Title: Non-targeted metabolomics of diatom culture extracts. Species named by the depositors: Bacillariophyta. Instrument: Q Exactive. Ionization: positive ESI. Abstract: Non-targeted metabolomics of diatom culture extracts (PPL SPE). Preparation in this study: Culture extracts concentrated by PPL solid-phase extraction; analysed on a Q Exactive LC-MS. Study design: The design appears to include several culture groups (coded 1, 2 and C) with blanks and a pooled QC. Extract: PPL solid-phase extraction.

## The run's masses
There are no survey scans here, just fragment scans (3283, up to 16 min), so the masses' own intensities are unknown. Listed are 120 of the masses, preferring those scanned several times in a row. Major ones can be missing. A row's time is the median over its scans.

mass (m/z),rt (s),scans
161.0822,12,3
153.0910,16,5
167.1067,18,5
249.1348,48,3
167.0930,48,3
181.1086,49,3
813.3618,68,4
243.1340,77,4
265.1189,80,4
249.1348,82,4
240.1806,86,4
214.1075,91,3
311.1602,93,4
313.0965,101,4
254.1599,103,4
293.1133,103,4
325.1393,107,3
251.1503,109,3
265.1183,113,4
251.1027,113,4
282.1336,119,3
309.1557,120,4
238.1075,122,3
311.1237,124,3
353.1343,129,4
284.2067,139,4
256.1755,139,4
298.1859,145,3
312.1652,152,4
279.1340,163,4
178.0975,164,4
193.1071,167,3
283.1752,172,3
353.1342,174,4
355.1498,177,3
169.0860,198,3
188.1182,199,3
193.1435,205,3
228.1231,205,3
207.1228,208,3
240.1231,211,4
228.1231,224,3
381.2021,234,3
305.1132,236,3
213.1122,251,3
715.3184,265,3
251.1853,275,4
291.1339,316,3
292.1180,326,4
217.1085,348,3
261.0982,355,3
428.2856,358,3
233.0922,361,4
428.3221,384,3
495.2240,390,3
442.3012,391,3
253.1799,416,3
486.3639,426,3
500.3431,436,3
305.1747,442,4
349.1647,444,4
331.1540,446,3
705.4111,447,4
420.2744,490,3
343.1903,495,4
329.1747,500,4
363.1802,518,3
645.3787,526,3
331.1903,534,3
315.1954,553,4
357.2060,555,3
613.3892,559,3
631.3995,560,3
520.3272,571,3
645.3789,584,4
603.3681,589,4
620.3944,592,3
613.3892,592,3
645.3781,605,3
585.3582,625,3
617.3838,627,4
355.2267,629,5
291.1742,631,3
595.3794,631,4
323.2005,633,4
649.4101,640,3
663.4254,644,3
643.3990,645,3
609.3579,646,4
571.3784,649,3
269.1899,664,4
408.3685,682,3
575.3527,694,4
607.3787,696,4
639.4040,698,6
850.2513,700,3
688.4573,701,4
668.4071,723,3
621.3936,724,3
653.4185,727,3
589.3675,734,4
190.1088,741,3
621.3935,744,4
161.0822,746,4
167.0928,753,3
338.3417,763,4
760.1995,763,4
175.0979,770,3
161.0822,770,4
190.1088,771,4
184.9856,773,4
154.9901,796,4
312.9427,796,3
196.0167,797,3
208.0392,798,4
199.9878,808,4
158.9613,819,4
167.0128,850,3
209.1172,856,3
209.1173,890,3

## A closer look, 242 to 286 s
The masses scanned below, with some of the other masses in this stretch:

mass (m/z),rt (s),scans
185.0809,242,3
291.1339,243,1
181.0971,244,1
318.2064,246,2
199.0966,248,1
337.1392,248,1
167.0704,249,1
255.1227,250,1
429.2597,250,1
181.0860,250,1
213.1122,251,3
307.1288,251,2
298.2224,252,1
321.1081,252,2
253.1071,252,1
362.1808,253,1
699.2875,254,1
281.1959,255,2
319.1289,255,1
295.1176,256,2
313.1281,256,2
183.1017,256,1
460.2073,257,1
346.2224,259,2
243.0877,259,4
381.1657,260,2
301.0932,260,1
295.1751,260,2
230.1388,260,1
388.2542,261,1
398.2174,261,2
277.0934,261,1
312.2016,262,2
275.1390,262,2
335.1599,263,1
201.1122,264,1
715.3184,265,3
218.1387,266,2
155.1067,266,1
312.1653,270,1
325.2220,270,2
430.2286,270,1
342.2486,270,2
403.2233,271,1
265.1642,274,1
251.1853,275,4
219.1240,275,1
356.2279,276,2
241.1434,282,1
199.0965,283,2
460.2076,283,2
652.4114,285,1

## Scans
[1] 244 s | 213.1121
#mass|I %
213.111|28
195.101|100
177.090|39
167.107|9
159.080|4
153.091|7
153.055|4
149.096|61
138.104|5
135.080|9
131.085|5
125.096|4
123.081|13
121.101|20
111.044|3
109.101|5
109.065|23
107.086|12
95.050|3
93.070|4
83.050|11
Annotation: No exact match. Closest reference: Loliolide, CC1(C)CC(O)CC2(C)OC(=O)C=C12 ([M+H]+ 197.1172), shifted by +15.9949 (+O). 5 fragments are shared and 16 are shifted. So [M+H]+ of C11H16O4. Treat the relationship as a lead only.
Peaks:
- 83.050 C5H7O+
- 93.070 C7H9+
- 95.050 C6H7O+
- 107.086 C8H11+
- 109.065 C7H9O+
- 109.101 C8H13+
- 111.044 C6H7O2+
- 125.096 C8H13O+ loss of C3H4O3
- 131.085 C10H11+
- 153.055 C8H9O3+ loss of C3H8O
- 153.091 C9H13O2+ loss of C2H4O2
- 159.080 C11H11O+ loss of 3 H2O
- 167.107 C10H15O2+ loss of CH2O2
- 177.090 C11H13O2+ loss of 2 H2O
- 195.101 C11H15O3+ loss of H2O
- 213.111 C11H17O4+ (precursor)

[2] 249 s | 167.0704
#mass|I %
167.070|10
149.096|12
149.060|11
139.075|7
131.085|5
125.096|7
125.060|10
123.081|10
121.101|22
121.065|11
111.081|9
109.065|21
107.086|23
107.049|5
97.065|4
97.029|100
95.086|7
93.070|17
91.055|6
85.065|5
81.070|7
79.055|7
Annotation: Ion formula C9H11O3+; adduct and structure open.
Peaks:
- 79.055 C6H7+ loss of C3H4O3
- 81.070 C6H9+ loss of C3H2O3
- 85.065 C5H9O+ loss of C4H2O2
- 91.055 C7H7+ loss of C2H4O3
- 93.070 C7H9+ loss of C2H2O3
- 95.086 C7H11+ loss of C2O3
- 97.029 C5H5O2+ loss of C4H6O
- 97.065 C6H9O+ loss of C3H2O2
- 107.049 C7H7O+ loss of C2H4O2
- 109.065 C7H9O+ loss of C2H2O2
- 111.081 C7H11O+ loss of C2O2
- 121.065 C8H9O+ loss of CH2O2
- 125.060 C7H9O2+ loss of C2H2O
- 139.075 C8H11O2+ loss of CO
- 149.060 C9H9O2+ loss of H2O
- 167.070 C9H11O3+ (precursor)

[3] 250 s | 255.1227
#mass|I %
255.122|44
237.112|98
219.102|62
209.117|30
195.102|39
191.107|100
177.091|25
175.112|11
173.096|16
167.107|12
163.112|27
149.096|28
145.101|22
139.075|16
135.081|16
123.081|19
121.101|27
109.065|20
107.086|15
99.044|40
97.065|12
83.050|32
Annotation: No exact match. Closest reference: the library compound, CC1C(=O)OC2C1CCC1(C)C(=O)C(=O)C(O)C(C)C21 ([M+H]+ 281.1384), shifted by -26.0157 (-C2H2). (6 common, 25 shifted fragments) Ion C13H19O5+, neutral C13H18O5. The link is tentative.
Peaks:
- 83.050 C5H7O+
- 97.065 C6H9O+
- 99.044 C5H7O2+
- 107.086 C8H11+
- 109.065 C7H9O+
- 139.075 C8H11O2+
- 163.112 C11H15O+ loss of C2H4O4
- 173.096 C12H13O+
- 175.112 C12H15O+ loss of CH4O4
- 191.107 C12H15O2+ loss of CH2O2 + H2O
- 209.117 C12H17O3+ loss of CH2O2
- 219.102 C13H15O3+ loss of 2 H2O
- 237.112 C13H17O4+ loss of H2O
- 255.122 C13H19O5+ (precursor)

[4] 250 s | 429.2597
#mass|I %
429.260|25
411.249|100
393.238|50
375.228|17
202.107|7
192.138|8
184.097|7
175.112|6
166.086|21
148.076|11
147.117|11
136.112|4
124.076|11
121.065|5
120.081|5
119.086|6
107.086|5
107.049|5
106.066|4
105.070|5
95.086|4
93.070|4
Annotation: Likely formula C21H36N2O7 ([M+H]+, ion C21H37N2O7+).
Peaks:
- 93.070 C7H9+
- 105.070 C8H9+
- 107.049 C7H7O+
- 107.086 C8H11+
- 119.086 C9H11+
- 120.081 C8H10N+
- 121.065 C8H9O+
- 124.076 C7H10NO+
- 136.112 C9H14N+
- 147.117 C11H15+
- 148.076 C9H10NO+
- 166.086 C9H12NO2+
- 175.112 C12H15O+
- 184.097 C9H14NO3+
- 192.138 C12H18NO+
- 202.107 C9H16NO4+
- 375.228 C21H31N2O4+ loss of 3 H2O
- 393.238 C21H33N2O5+ loss of 2 H2O
- 411.249 C21H35N2O6+ loss of H2O
- 429.260 C21H37N2O7+ (precursor)

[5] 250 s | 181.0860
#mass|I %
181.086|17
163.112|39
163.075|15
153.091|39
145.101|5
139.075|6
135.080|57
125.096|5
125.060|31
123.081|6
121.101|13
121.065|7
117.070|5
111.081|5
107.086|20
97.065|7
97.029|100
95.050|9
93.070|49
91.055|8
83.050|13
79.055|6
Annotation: Ion formula C10H13O3+; adduct and structure open.
Peaks:
- 79.055 C6H7+
- 83.050 C5H7O+ loss of C5H6O2
- 91.055 C7H7+ loss of C3H6O3
- 93.070 C7H9+ loss of C3H4O3
- 95.050 C6H7O+ loss of C4H6O2
- 97.029 C5H5O2+ loss of C5H8O
- 97.065 C6H9O+ loss of C4H4O2
- 107.086 C8H11+ loss of C2H2O3
- 111.081 C7H11O+ loss of C3H2O2
- 117.070 C9H9+ loss of CH2O2 + H2O
- 121.065 C8H9O+ loss of C2H4O2
- 125.060 C7H9O2+ loss of C3H4O
- 125.096 C8H13O+ loss of C2O2
- 139.075 C8H11O2+ loss of C2H2O
- 153.091 C9H13O2+ loss of CO
- 163.075 C10H11O2+ loss of H2O
- 181.086 C10H13O3+ (precursor)

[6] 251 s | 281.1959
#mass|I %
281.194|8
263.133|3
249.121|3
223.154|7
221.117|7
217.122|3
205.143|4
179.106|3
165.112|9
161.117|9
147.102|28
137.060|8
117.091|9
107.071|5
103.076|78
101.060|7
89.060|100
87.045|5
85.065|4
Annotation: Likely formula C13H28O6 ([M+H]+, ion C13H29O6+). Likely class: Organooxygen compounds.
Peaks:
- 87.045 C4H7O2+
- 89.060 C4H9O2+
- 101.060 C5H9O2+
- 103.076 C5H11O2+
- 107.071 C4H11O3+
- 117.091 C6H13O2+
- 137.060 C8H9O2+
- 147.102 C7H15O3+
- 161.117 C8H17O3+
- 165.112 C7H17O4+
- 223.154 C10H23O5+ loss of C3H6O
- 281.194 C13H29O6+ (precursor)

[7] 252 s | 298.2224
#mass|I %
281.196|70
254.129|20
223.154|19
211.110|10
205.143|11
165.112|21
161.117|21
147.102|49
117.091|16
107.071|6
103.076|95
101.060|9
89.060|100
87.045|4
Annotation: Comes out with scan 6, and together they fit one molecule, C13H28O6, as [M+H]+ there and [M+NH4]+ here. So this ion is probably C13H32NO6+.
Candidates for C13H28O6 [M+NH4]+, with the chance of each:
- OCCCOCCCOCCCOCCOCCO (in silico): 0.09
- OCCCOCC(COCCCO)COCCCO: 0.03
- COCCOCCCOCCOCCOCCOC (in silico): 0.03
- OCCCOCCCOCCOCCOCCCO (in silico): 0.03
- something else: 0.82
Peaks:
- 87.045 C4H7O2+
- 89.060 C4H9O2+
- 101.060 C5H9O2+
- 103.076 C5H11O2+
- 107.071 C4H11O3+
- 117.091 C6H13O2+
- 147.102 C7H15O3+
- 161.117 C8H17O3+
- 165.112 C7H17O4+
- 205.143 C10H21O4+
- 223.154 C10H23O5+ loss of C3H9NO
- 281.196 C13H29O6+ loss of NH3

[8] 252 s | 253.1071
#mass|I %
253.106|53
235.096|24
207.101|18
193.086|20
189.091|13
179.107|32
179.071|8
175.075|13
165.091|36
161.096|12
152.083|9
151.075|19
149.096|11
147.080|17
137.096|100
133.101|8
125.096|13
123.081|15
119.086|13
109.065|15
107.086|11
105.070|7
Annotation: Ion formula C13H17O5+; adduct and structure open.
Peaks:
- 105.070 C8H9+
- 107.086 C8H11+
- 109.065 C7H9O+
- 119.086 C9H11+
- 125.096 C8H13O+
- 137.096 C9H13O+
- 147.080 C10H11O+
- 151.075 C9H11O2+
- 161.096 C11H13O+ loss of C2H4O4
- 165.091 C10H13O2+ loss of C3H4O3
- 175.075 C11H11O2+ loss of C2H6O3
- 179.071 C10H11O3+ loss of C3H6O2
- 179.107 C11H15O2+ loss of C2H2O3
- 189.091 C12H13O2+ loss of CH2O2 + H2O
- 193.086 C11H13O3+ loss of C2H4O2
- 235.096 C13H15O4+ loss of H2O
- 253.106 C13H17O5+ (precursor)

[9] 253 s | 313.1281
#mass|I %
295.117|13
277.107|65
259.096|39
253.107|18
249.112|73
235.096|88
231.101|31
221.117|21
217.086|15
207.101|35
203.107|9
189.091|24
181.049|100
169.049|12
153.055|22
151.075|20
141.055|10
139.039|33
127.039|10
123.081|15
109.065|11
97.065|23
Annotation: Likely formula C15H20O7 ([M+H]+, ion C15H21O7+).
Peaks:
- 97.065 C6H9O+
- 109.065 C7H9O+
- 127.039 C6H7O3+
- 139.039 C7H7O3+
- 141.055 C7H9O3+
- 151.075 C9H11O2+
- 153.055 C8H9O3+
- 169.049 C8H9O4+
- 181.049 C9H9O4+
- 189.091 C12H13O2+
- 203.107 C13H15O2+
- 207.101 C12H15O3+
- 217.086 C13H13O3+
- 221.117 C13H17O3+ loss of C2H4O4
- 231.101 C14H15O3+
- 235.096 C13H15O4+ loss of C2H6O3
- 249.112 C14H17O4+ loss of CH2O2 + H2O
- 253.107 C13H17O5+ loss of C2H4O2
- 259.096 C15H15O4+ loss of 3 H2O
- 277.107 C15H17O5+ loss of 2 H2O
- 295.117 C15H19O6+ loss of H2O

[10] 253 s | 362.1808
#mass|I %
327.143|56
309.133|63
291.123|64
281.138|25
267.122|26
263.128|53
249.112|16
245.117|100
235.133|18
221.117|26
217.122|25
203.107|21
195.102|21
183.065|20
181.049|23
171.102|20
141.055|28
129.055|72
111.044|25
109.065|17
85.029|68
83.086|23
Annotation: Likely formula C16H24O8 ([M+NH4]+, ion C16H28NO8+).
Peaks:
- 83.086 C6H11+
- 85.029 C4H5O2+
- 109.065 C7H9O+
- 111.044 C6H7O2+
- 129.055 C6H9O3+
- 141.055 C7H9O3+
- 171.102 C9H15O3+
- 181.049 C9H9O4+
- 183.065 C9H11O4+
- 195.102 C11H15O3+
- 203.107 C13H15O2+
- 217.122 C14H17O2+
- 221.117 C13H17O3+
- 235.133 C14H19O3+
- 245.117 C15H17O3+
- 249.112 C14H17O4+
- 263.128 C15H19O4+
- 267.122 C14H19O5+
- 281.138 C15H21O5+
- 291.123 C16H19O5+
- 309.133 C16H21O6+ loss of 2 H2O + NH3
- 327.143 C16H23O7+ loss of H2O + NH3

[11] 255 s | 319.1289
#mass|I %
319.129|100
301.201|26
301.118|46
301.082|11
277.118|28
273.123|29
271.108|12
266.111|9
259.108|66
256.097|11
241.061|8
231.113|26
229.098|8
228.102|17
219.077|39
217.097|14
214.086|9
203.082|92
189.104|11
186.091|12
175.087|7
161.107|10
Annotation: Ion formula C16H19N2O5+; adduct and structure open.
Peaks:
- 161.107 C10H13N2+
- 175.087 C10H11N2O+
- 186.091 C12H12NO+
- 203.082 C11H11N2O2+
- 214.086 C13H12NO2+
- 217.097 C12H13N2O2+
- 219.077 C11H11N2O3+
- 228.102 C14H14NO2+ loss of C2H5NO3
- 229.098 C13H13N2O2+ loss of C3H6O3
- 231.113 C13H15N2O2+ loss of C3H4O3
- 241.061 C13H9N2O3+
- 256.097 C15H14NO3+ loss of CH5NO2
- 259.108 C14H15N2O3+ loss of C2H4O2
- 271.108 C15H15N2O3+ loss of CH4O2
- 273.123 C15H17N2O3+ loss of CH2O2
- 277.118 C14H17N2O4+ loss of C2H2O
- 301.118 C16H17N2O4+ loss of H2O
- 319.129 C16H19N2O5+ (precursor)

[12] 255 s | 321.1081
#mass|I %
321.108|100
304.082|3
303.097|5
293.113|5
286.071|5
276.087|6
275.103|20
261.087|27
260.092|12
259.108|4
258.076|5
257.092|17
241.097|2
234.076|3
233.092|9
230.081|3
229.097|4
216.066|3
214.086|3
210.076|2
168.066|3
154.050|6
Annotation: Ion formula C15H17N2O6+; adduct and structure open.
Peaks:
- 154.050 C7H8NO3+
- 168.066 C8H10NO3+
- 210.076 C10H12NO4+
- 214.086 C13H12NO2+
- 216.066 C12H10NO3+
- 229.097 C13H13N2O2+ loss of C2H4O4
- 230.081 C13H12NO3+ loss of C2H5NO3
- 233.092 C12H13N2O3+ loss of C3H4O3
- 234.076 C12H12NO4+ loss of C3H5NO2
- 241.097 C14H13N2O2+ loss of CH4O4
- 257.092 C14H13N2O3+ loss of CH2O2 + H2O
- 258.076 C14H12NO4+ loss of CH5NO2
- 259.108 C14H15N2O3+ loss of CH2O3
- 260.092 C14H14NO4+ loss of CH3NO2
- 261.087 C13H13N2O4+ loss of C2H4O2
- 275.103 C14H15N2O4+ loss of CH2O2
- 276.087 C14H14NO5+ loss of CH3NO
- 286.071 C15H12NO5+ loss of H2O + NH3
- 293.113 C14H17N2O5+ loss of CO
- 303.097 C15H15N2O5+ loss of H2O
- 304.082 C15H14NO6+ loss of NH3
- 321.108 C15H17N2O6+ (precursor)

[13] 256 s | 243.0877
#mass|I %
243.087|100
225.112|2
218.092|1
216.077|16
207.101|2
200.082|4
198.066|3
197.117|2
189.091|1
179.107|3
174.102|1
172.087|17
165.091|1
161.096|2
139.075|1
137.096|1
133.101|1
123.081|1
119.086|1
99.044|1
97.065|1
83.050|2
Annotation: Likely lumichrome, Cc1cc2nc3[nH]c(=O)[nH]c(=O)c3nc2cc1C or a close isomer (C12H10N4O2, [M+H]+).
Peaks:
- 83.050 C5H7O+
- 99.044 C5H7O2+
- 119.086 C9H11+
- 172.087 C10H10N3+ loss of C2HNO2
- 198.066 C11H8N3O+ loss of CH3NO
- 200.082 C11H10N3O+ loss of HNCO
- 216.077 C11H10N3O2+ loss of HCN
- 243.087 C12H11N4O2+ (precursor)

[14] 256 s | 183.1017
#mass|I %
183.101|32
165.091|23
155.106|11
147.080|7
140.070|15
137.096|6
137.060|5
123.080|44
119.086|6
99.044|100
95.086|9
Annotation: Ion formula C10H15O3+; adduct and structure open.
Peaks:
- 95.086 C7H11+ loss of C3H4O3
- 99.044 C5H7O2+ loss of C5H8O
- 119.086 C9H11+ loss of CH2O2 + H2O
- 137.060 C8H9O2+ loss of C2H6O
- 137.096 C9H13O+ loss of CH2O2
- 147.080 C10H11O+ loss of 2 H2O
- 155.106 C9H15O2+ loss of CO
- 165.091 C10H13O2+ loss of H2O
- 183.101 C10H15O3+ (precursor)

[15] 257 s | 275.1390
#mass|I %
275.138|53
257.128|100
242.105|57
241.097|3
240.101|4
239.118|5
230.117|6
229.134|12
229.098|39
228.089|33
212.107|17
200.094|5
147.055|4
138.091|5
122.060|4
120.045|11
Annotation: Ion formula C15H19N2O3+; adduct and structure open.
Peaks:
- 120.045 C7H6NO+
- 122.060 C7H8NO+
- 138.091 C8H12NO+
- 147.055 C8H7N2O+
- 212.107 C14H14NO+ loss of CH5NO2
- 228.089 C13H12N2O2+•
- 229.098 C13H13N2O2+ loss of C2H6O
- 229.134 C14H17N2O+ loss of CH2O2
- 230.117 C14H16NO2+ loss of CH3NO
- 239.118 C15H15N2O+ loss of 2 H2O
- 240.101 C15H14NO2+ loss of H2O + NH3
- 242.105 C14H14N2O2+•
- 257.128 C15H17N2O2+ loss of H2O
- 275.138 C15H19N2O3+ (precursor)

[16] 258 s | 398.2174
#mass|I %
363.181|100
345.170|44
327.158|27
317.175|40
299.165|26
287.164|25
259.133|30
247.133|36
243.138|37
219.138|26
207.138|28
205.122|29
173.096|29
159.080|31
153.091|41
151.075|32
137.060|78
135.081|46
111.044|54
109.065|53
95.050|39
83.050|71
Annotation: Likely formula C20H28O7 ([M+NH4]+, ion C20H32NO7+).
Peaks:
- 83.050 C5H7O+
- 95.050 C6H7O+
- 109.065 C7H9O+
- 111.044 C6H7O2+
- 137.060 C8H9O2+
- 151.075 C9H11O2+
- 153.091 C9H13O2+
- 159.080 C11H11O+
- 173.096 C12H13O+
- 205.122 C13H17O2+
- 207.138 C13H19O2+
- 219.138 C14H19O2+
- 247.133 C15H19O3+
- 287.164 C18H23O3+
- 299.165 C19H23O3+
- 317.175 C19H25O4+
- 327.158 C20H23O4+
- 345.170 C20H25O5+ loss of 2 H2O + NH3
- 363.181 C20H27O6+ loss of H2O + NH3

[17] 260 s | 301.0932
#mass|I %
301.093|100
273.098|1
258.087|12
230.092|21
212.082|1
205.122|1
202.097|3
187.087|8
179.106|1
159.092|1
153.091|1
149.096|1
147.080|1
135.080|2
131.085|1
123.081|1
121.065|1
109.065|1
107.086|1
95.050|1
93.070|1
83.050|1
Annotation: Best ion formula, uncertain: C14H13N4O4+.
Peaks:
- 93.070 C7H9+
- 95.050 C6H7O+
- 109.065 C7H9O+
- 121.065 C8H9O+
- 159.092 C10H11N2+
- 187.087 C11H11N2O+
- 202.097 C11H12N3O+ loss of C3HNO3
- 230.092 C12H12N3O2+ loss of C2HNO2
- 258.087 C13H12N3O3+ loss of HNCO
- 301.093 C14H13N4O4+ (precursor)

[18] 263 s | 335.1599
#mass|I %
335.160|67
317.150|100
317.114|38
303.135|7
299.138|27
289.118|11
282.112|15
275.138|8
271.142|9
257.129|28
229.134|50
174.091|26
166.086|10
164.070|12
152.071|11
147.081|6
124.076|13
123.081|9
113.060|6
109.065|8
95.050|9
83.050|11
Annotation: Likely formula C17H22N2O5 ([M+H]+, ion C17H23N2O5+).
Peaks:
- 83.050 C5H7O+
- 95.050 C6H7O+
- 109.065 C7H9O+
- 113.060 C6H9O2+
- 124.076 C7H10NO+
- 147.081 C10H11O+
- 152.071 C8H10NO2+
- 164.070 C9H10NO2+
- 166.086 C9H12NO2+
- 174.091 C11H12NO+
- 229.134 C14H17N2O+
- 257.129 C15H17N2O2+ loss of C2H6O3
- 282.112 C17H16NO3+ loss of 2 H2O + NH3
- 289.118 C15H17N2O4+ loss of C2H6O
- 303.135 C16H19N2O4+ loss of CH4O
- 317.150 C17H21N2O4+ loss of H2O
- 335.160 C17H23N2O5+ (precursor)

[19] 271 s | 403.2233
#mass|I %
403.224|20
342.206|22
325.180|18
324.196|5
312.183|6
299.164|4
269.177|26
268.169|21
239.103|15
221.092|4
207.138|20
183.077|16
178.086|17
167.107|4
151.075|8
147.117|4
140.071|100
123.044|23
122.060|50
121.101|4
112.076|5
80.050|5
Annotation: Best ion formula, uncertain: C22H31N2O5+.
Peaks:
- 80.050 C5H6N+
- 112.076 C6H10NO+
- 122.060 C7H8NO+
- 123.044 C7H7O2+
- 140.071 C7H10NO2+
- 151.075 C9H11O2+
- 167.107 C10H15O2+
- 178.086 C10H12NO2+
- 183.077 C8H11N2O3+
- 207.138 C13H19O2+
- 239.103 C11H15N2O4+
- 268.169 C18H22NO+
- 269.177 C18H23NO+•
- 299.164 C19H23O3+
- 324.196 C21H26NO2+ loss of CH5NO3
- 325.180 C21H25O3+ loss of CH6N2O2
- 342.206 C21H28NO3+ loss of CH3NO2
- 403.224 C22H31N2O5+ (precursor)

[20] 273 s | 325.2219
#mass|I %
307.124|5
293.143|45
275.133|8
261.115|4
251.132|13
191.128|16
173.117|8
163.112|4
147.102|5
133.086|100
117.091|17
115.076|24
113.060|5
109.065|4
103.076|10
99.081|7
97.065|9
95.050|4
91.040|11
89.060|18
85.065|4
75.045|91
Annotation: Likely formula C15H32O7 ([M+H]+, ion C15H33O7+).
Peaks:
- 75.045 C3H7O2+
- 89.060 C4H9O2+
- 91.040 C3H7O3+
- 97.065 C6H9O+
- 99.081 C6H11O+
- 103.076 C5H11O2+
- 113.060 C6H9O2+
- 115.076 C6H11O2+
- 117.091 C6H13O2+
- 147.102 C7H15O3+
- 173.117 C9H17O3+
- 191.128 C9H19O4+

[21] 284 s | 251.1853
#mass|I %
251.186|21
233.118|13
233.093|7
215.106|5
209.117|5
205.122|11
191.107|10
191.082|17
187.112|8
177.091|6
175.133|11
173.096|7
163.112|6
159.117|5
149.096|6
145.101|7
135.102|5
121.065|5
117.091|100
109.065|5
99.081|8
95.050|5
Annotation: Likely formula C12H26O5 ([M+H]+, ion C12H27O5+). Likely class: Organooxygen compounds.
Peaks:
- 95.050 C6H7O+
- 99.081 C6H11O+
- 109.065 C7H9O+
- 117.091 C6H13O2+
- 121.065 C8H9O+
- 135.102 C6H15O3+
- 163.112 C11H15O+
- 175.133 C9H19O3+ loss of C3H8O2
- 251.186 C12H27O5+ (precursor)

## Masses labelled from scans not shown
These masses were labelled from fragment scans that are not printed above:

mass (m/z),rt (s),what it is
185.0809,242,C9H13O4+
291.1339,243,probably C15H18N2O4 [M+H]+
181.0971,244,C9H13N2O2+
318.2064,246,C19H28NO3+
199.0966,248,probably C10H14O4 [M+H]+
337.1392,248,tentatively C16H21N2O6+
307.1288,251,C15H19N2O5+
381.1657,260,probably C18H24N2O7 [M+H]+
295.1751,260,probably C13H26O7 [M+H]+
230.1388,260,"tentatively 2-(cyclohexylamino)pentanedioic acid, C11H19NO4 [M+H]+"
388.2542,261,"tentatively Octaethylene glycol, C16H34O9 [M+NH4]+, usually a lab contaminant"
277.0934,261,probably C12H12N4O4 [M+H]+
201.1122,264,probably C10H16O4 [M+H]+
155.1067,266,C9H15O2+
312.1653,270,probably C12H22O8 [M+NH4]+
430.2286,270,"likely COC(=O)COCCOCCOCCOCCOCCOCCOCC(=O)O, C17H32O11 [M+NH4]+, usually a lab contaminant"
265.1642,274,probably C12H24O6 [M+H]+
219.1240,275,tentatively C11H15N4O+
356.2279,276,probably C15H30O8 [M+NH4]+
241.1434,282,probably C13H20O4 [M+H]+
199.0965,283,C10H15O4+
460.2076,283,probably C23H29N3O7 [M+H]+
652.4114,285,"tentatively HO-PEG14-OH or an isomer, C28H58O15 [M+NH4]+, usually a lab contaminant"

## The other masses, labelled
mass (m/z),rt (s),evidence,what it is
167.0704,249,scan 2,C9H11O3+
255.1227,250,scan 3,probably C13H18O5 [M+H]+
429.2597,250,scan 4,probably C21H36N2O7 [M+H]+
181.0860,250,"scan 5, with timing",probably [M+H-H2O]+ of the molecule that gives 199.0966 (C10H14O4)
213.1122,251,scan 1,probably C11H16O4 [M+H]+
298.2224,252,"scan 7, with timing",probably [M+NH4]+ of the molecule that gives 281.1959 (C13H28O6)
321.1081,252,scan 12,C15H17N2O6+
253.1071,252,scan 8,C13H17O5+
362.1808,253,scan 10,probably C16H24O8 [M+NH4]+
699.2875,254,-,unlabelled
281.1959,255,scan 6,probably C13H28O6 [M+H]+
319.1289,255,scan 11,C16H19N2O5+
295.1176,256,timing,probably [M+H-H2O]+ of the molecule that gives 313.1281 (C15H20O7)
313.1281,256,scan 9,probably C15H20O7 [M+H]+
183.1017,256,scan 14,C10H15O3+
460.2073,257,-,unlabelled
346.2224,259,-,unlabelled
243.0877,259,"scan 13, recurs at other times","likely lumichrome or an isomer, C12H10N4O2 [M+H]+ (perhaps background, or a peak's tail)"
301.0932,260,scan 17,tentatively C14H13N4O4+
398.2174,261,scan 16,probably C20H28O7 [M+NH4]+
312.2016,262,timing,probably [M+NH4]+ of the molecule that gives 295.1751 (C13H26O7)
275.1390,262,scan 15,C15H19N2O3+
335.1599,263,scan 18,probably C17H22N2O5 [M+H]+
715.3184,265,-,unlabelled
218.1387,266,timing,probably [M+NH4]+ of the molecule that gives 201.1122 (C10H16O4)
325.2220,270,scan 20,probably C15H32O7 [M+H]+
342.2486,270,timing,probably [M+NH4]+ of the molecule that gives 325.2220 (C15H32O7)
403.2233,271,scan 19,tentatively C22H31N2O5+
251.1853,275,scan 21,probably C12H26O5 [M+H]+

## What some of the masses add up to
- At 248 s, 2 masses probably come from one molecule, C10H14O4: 199.0966 [M+H]+ and 181.0860 [M+H-H2O]+.
- At 255 s, 2 masses probably come from one molecule, C13H28O6: 281.1959 [M+H]+ and 298.2224 [M+NH4]+.
- At 256 s, 2 masses probably come from one molecule, C15H20O7: 313.1281 [M+H]+ and 295.1176 [M+H-H2O]+.
- At 260 s, 2 masses probably come from one molecule, C13H26O7: 295.1751 [M+H]+ and 312.2016 [M+NH4]+.
- At 264 s, 2 masses probably come from one molecule, C10H16O4: 201.1122 [M+H]+ and 218.1387 [M+NH4]+.
- At 270 s, 2 masses probably come from one molecule, C15H32O7: 325.2220 [M+H]+ and 342.2486 [M+NH4]+.